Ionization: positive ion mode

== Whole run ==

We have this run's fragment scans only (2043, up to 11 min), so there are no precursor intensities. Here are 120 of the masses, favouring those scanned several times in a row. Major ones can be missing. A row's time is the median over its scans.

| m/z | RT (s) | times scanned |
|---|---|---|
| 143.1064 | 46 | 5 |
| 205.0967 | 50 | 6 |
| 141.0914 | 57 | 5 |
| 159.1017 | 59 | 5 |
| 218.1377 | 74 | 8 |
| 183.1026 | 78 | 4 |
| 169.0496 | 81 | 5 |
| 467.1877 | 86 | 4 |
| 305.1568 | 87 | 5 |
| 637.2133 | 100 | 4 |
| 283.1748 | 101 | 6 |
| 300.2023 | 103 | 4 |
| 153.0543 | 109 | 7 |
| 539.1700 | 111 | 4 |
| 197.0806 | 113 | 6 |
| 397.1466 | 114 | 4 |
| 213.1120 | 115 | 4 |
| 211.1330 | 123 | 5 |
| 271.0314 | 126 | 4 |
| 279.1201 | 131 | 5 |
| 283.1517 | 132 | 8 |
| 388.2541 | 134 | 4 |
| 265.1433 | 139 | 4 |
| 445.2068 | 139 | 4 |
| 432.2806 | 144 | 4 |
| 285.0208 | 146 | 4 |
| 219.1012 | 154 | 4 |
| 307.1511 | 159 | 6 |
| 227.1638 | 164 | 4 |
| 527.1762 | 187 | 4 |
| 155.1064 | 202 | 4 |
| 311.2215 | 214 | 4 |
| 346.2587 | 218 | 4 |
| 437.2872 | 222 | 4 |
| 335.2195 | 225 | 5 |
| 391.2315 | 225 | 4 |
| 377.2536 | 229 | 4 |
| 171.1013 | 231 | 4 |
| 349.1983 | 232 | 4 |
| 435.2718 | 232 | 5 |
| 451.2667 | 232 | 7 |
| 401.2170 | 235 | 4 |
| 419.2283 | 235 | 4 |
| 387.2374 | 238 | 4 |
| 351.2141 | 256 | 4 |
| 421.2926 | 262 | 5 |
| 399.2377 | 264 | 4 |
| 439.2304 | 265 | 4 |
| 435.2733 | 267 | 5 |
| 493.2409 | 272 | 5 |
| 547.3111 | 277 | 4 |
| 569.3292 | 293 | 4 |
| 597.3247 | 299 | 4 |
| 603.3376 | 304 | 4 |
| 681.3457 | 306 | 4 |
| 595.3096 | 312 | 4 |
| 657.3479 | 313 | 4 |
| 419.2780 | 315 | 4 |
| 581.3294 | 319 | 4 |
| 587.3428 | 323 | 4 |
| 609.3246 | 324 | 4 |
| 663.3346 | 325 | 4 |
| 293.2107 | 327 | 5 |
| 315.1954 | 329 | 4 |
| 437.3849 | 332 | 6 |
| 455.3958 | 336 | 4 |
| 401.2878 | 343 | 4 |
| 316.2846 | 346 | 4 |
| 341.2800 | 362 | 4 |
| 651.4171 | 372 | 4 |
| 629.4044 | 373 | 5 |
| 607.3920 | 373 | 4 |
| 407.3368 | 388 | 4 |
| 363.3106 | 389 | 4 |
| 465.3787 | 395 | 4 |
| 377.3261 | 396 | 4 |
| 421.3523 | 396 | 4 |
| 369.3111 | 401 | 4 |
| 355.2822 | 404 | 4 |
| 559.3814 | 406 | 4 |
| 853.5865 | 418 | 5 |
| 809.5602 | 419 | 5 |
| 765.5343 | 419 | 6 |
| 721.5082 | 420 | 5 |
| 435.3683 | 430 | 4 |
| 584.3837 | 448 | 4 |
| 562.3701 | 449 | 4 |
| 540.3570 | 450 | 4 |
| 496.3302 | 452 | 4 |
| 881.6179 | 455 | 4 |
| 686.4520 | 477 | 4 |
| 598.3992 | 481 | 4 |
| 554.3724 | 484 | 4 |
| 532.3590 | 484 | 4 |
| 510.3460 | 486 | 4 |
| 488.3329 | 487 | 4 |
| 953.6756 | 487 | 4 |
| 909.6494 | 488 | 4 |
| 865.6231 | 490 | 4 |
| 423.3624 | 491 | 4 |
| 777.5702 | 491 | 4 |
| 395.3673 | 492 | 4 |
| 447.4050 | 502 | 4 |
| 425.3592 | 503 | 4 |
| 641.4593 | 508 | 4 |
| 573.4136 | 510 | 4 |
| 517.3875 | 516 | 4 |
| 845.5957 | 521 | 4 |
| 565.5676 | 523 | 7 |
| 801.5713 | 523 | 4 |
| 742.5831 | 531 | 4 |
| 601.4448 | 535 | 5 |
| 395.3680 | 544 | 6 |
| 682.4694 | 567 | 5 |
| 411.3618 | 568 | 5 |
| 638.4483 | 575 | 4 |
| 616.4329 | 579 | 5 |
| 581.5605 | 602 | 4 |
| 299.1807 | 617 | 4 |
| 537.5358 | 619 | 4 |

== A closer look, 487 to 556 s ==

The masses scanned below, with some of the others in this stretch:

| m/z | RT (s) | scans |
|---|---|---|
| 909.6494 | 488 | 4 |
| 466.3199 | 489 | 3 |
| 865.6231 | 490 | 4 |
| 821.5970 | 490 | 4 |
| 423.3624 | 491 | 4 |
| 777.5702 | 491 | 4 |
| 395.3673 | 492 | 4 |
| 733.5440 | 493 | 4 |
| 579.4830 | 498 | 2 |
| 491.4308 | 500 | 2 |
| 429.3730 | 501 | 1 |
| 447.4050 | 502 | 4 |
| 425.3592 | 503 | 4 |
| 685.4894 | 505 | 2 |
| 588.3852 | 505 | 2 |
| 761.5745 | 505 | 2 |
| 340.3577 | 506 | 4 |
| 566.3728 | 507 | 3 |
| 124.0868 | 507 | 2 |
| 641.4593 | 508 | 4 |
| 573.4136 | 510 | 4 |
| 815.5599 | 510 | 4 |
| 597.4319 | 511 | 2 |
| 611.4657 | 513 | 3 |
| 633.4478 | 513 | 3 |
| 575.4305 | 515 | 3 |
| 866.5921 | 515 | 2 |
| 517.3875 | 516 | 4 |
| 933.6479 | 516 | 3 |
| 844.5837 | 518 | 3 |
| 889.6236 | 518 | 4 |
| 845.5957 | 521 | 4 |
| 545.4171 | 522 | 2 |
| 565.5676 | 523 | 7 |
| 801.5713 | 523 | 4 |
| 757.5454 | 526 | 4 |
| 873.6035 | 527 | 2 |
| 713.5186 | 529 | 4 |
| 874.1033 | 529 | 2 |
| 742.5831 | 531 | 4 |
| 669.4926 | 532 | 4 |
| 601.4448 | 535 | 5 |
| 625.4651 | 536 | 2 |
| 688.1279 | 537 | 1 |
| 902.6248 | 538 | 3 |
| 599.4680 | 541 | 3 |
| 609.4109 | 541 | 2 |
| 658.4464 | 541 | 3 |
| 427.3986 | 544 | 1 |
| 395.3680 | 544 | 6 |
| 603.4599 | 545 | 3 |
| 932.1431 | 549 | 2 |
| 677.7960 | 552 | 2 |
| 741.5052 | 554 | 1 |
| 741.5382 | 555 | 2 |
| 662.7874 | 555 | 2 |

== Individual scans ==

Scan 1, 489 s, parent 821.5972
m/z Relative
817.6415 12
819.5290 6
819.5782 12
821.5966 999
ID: Ion formula probably C42H86NaO13+. Another ion of the same compound would help confirm this.

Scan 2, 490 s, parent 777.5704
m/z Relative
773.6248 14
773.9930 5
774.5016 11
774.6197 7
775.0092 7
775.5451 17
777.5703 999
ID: Ion formula probably C40H82NaO12+. Another ion of the same compound would help confirm this.

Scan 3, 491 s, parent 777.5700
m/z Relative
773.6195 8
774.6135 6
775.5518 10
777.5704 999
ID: Ion formula probably C40H82NaO12+. Another ion of the same compound would help confirm this.

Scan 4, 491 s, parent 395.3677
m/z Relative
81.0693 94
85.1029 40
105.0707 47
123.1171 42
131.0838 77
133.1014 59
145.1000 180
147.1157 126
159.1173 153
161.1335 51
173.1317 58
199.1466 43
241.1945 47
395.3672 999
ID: Composition C29H47+; not identified further. A better scan would help confirm this.
Peak formulas, by exact mass: 81.0693 C6H9+ | 123.1171 C9H15+ | 133.1014 C10H13+ | 145.1000 C11H13+ | 147.1157 C11H15+ | 159.1173 C12H15+ | 173.1317 C13H17+ | 241.1945 C18H25+ | 395.3672 C29H47+ precursor

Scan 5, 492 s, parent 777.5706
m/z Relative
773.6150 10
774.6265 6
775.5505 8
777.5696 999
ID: Ion formula probably C40H82NaO12+. Another ion of the same compound would help confirm this.

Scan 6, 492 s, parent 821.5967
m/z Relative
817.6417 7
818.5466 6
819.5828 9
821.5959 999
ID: Ion formula probably C42H86NaO13+. Another ion of the same compound would help confirm this.

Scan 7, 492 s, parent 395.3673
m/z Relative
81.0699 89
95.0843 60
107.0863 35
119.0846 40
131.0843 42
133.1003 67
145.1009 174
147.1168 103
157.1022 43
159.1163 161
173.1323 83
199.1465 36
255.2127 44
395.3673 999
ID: Ion formula probably C29H47+. Class: Steroids and steroid derivatives.
Possible structures (probability): 19% Ikshusterol, CCC(CCC(C)C1CCC2C3C(O)C=C4CC(O)CCC4(C)C3CCC12C)C(C)C as [M+H-2H2O]+ | 4% Stigmast-4-ene-3,6-diol, CCC(CCC(C)C1CCC2C3CC(O)C4=CC(O)CCC4(C)C3CCC12C)C(C)C as [M+H-2H2O]+ | 4% CCC(CCC(C)C1CCC2C3C=CC4=CC=CCC4(C)C3CCC12C)C(C)C as [M+H]+ | 73% none of these
Peak formulas, by exact mass: 81.0699 C6H9+ | 107.0863 C8H11+ | 119.0846 C9H11+ | 131.0843 C10H11+ | 133.1003 C10H13+ | 145.1009 C11H13+ | 147.1168 C11H15+ | 159.1163 C12H15+ | 173.1323 C13H17+ | 395.3673 C29H47+ precursor

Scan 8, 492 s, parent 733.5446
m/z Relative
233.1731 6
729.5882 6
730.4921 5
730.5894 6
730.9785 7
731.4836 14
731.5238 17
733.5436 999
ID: Ion formula probably C38H78NaO11+. Another ion of the same compound would help confirm this.

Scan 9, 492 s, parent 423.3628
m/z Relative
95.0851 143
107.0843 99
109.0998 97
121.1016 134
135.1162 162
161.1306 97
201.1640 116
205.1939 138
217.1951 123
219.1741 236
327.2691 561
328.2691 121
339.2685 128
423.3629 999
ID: Ion C30H47O+, likely [M+H]+ of C30H46O; structure open.
Peak formulas, by exact mass: 95.0851 C7H11+ | 121.1016 C9H13+ | 135.1162 C10H15+ | 201.1640 C15H21+ | 205.1939 C15H25+ | 217.1951 C16H25+ | 219.1741 C15H23O+ | 327.2691 C23H35O+ | 339.2685 C24H35O+ | 423.3629 C30H47O+ precursor

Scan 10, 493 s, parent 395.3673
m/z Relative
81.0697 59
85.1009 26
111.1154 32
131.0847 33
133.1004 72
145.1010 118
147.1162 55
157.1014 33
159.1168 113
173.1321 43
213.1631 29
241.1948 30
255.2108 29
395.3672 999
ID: Ion formula probably C29H47+.
Possible structures (probability): 19% Ikshusterol, CCC(CCC(C)C1CCC2C3C(O)C=C4CC(O)CCC4(C)C3CCC12C)C(C)C as [M+H-2H2O]+ | 4% Stigmast-4-ene-3,6-diol, CCC(CCC(C)C1CCC2C3CC(O)C4=CC(O)CCC4(C)C3CCC12C)C(C)C as [M+H-2H2O]+ | 4% CCC(CCC(C)C1CCC2C3C=CC4=CC=CCC4(C)C3CCC12C)C(C)C as [M+H]+ | 73% none of these
Peak formulas, by exact mass: 81.0697 C6H9+ | 85.1009 C6H13+ | 131.0847 C10H11+ | 133.1004 C10H13+ | 145.1010 C11H13+ | 147.1162 C11H15+ | 157.1014 C12H13+ | 159.1168 C12H15+ | 173.1321 C13H17+ | 213.1631 C16H21+ | 241.1948 C18H25+ | 255.2108 C19H27+ | 395.3672 C29H47+ precursor

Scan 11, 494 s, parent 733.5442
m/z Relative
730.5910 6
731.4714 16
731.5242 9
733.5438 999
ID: Ion formula probably C38H78NaO11+. Another ion of the same compound would help confirm this.

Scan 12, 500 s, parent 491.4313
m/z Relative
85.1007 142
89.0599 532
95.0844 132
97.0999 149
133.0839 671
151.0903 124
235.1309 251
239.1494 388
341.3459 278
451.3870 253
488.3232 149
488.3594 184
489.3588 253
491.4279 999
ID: Ion C28H59O6+, likely [M+H]+ of C28H58O6; structure open.

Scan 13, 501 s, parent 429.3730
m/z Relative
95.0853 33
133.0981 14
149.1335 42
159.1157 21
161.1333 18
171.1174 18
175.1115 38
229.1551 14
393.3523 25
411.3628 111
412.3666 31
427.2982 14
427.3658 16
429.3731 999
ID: Composition C29H49O2+; not identified further.
Peak formulas, by exact mass: 95.0853 C7H11+ | 159.1157 C12H15+ | 171.1174 C13H15+ | 175.1115 C12H15O+ | 393.3523 C29H45+ | 411.3628 C29H47O+

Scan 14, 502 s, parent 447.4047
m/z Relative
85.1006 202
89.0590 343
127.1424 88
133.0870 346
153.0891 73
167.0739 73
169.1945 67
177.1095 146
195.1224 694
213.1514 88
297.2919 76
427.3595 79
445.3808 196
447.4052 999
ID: Ion formula probably C26H55O5+.
Possible structures for C26H54O5 [M+H]+ (probability): 33% 2-[2-[2-(2-octadecoxyethoxy)ethoxy]ethoxy]ethanol, CCCCCCCCCCCCCCCCCCOCCOCCOCCOCCO | 67% none of these
Peak formulas, by exact mass: 85.1006 C6H13+ | 169.1945 C12H25+ | 195.1224 C8H19O5+ | 447.4052 C26H55O5+ precursor

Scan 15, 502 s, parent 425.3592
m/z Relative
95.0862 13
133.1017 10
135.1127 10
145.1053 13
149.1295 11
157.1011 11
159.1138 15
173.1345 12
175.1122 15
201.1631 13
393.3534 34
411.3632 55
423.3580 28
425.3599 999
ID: Ion formula probably C24H50NaO4+. Another ion of the same compound would help confirm this.

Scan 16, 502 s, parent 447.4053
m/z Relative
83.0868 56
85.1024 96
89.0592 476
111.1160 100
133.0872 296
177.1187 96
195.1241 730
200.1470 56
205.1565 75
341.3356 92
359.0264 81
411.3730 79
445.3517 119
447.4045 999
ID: Ion formula probably C26H55O5+. A better scan would help confirm this.

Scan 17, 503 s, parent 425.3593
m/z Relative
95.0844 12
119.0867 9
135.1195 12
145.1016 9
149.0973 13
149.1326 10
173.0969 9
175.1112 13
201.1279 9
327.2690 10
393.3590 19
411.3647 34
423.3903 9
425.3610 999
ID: Composition C24H50NaO4+; not identified further. Another ion of the same compound would help confirm this.

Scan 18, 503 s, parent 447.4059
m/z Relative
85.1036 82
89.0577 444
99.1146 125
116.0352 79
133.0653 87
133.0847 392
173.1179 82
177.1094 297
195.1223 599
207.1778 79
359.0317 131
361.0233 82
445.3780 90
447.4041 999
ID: Ion formula probably C26H55O5+. A better scan would help confirm this.

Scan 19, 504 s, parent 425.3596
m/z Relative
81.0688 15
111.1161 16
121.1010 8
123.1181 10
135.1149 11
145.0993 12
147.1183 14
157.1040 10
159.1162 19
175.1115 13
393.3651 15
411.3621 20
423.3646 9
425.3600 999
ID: Composition C24H50NaO4+; not identified further. Another ion of the same compound would help confirm this.

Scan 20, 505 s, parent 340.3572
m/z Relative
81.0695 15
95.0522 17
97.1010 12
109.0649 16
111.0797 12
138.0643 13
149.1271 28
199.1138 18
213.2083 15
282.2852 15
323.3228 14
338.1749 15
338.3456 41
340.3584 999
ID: Composition C22H46NO+; not identified further. A better scan would help confirm this.

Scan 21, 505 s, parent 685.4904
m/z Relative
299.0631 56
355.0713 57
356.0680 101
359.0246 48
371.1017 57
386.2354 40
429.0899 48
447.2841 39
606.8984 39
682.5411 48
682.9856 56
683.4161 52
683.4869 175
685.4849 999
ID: Ion formula probably C38H69O10+. A better scan would help confirm this.

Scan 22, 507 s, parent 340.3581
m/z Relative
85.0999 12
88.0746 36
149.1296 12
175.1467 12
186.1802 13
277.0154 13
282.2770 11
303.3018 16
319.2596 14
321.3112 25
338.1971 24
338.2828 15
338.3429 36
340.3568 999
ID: Composition C22H46NO+; not identified further. A better scan would help confirm this.

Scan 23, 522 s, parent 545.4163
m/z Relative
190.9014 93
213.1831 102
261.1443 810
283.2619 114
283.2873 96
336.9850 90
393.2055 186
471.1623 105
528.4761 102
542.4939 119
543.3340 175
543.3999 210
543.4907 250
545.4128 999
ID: No formula scored well. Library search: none.

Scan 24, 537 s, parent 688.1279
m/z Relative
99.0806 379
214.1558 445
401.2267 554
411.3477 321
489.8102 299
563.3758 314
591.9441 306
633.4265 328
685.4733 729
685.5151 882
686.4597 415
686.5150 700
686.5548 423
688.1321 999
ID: Fragments with one fitting formula: 99.0806 C6H11O+. No formula scored well. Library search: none.

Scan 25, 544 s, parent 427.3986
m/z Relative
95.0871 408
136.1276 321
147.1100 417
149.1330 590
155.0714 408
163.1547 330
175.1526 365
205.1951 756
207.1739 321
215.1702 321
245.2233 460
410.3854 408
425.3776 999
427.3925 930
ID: Fragments with one fitting formula: 163.1547 C6H19N4O+. No formula scored well. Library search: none.

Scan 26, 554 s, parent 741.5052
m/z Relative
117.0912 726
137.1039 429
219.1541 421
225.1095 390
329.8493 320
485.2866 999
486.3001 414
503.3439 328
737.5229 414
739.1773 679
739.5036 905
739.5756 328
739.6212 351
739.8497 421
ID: Fragments with one fitting formula: 117.0912 C6H13O2+. No formula scored well. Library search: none.

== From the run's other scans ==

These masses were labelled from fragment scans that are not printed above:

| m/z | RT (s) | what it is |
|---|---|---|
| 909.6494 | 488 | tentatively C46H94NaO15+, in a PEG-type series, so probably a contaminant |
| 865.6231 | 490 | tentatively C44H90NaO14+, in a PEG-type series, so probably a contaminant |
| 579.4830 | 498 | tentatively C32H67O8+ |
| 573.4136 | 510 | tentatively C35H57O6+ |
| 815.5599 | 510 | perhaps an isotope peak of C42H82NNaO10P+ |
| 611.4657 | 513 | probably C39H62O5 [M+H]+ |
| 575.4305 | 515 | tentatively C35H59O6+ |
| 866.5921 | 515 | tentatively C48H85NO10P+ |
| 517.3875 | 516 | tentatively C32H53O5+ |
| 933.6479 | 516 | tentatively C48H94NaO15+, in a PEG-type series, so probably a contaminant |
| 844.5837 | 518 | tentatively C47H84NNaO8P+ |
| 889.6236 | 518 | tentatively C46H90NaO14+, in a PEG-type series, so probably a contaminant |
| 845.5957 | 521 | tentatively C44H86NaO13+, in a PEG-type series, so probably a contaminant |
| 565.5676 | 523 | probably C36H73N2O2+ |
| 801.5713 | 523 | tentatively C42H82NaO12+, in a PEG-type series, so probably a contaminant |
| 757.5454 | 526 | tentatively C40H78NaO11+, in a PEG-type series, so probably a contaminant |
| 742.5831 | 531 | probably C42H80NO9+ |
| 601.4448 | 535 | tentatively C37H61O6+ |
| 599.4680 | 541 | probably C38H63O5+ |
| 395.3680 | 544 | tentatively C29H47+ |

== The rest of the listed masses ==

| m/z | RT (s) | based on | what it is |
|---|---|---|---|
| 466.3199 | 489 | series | likely a PEG-type polymer or detergent, one of a series 44.026 Da apart in neutral mass |
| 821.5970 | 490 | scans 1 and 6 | tentatively C42H86NaO13+, in a PEG-type series, so probably a contaminant |
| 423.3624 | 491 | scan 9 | probably C30H46O [M+H]+ |
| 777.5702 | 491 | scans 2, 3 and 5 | tentatively C40H82NaO12+, in a PEG-type series, so probably a contaminant |
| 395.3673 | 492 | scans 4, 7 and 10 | probably C29H47+ |
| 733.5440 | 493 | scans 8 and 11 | tentatively C38H78NaO11+, in a PEG-type series, so probably a contaminant |
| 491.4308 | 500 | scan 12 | probably C28H58O6 [M+H]+ |
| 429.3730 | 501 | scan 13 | C29H49O2+ |
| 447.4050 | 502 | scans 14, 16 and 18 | tentatively C26H55O5+ |
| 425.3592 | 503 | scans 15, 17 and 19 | tentatively C24H50NaO4+ |
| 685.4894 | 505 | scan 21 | tentatively C38H69O10+ |
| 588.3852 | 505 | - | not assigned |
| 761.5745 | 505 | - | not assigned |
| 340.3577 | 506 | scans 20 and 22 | probably C22H46NO+ |
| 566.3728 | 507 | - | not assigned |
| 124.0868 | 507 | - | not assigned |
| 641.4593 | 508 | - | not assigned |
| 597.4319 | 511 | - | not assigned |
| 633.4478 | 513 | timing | probably [M+Na]+ of the molecule that gives 611.4657 (C39H62O5) |
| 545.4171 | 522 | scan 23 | not assigned |
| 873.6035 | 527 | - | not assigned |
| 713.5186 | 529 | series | likely a PEG-type polymer or detergent, one of a series 44.026 Da apart in neutral mass |
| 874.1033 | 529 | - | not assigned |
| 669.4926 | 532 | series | likely a PEG-type polymer or detergent, one of a series 44.026 Da apart in neutral mass |
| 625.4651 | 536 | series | likely a PEG-type polymer or detergent, one of a series 44.026 Da apart in neutral mass |
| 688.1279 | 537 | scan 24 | not assigned |
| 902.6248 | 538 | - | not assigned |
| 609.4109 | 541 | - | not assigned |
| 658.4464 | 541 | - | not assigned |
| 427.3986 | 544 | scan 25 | not assigned |
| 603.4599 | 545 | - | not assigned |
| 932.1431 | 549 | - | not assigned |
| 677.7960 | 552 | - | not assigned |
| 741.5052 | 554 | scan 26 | not assigned |
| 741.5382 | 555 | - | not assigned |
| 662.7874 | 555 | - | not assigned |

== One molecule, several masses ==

- At 513 s, 2 masses probably come from one molecule, C39H62O5: 611.4657 [M+H]+ and 633.4478 [M+Na]+.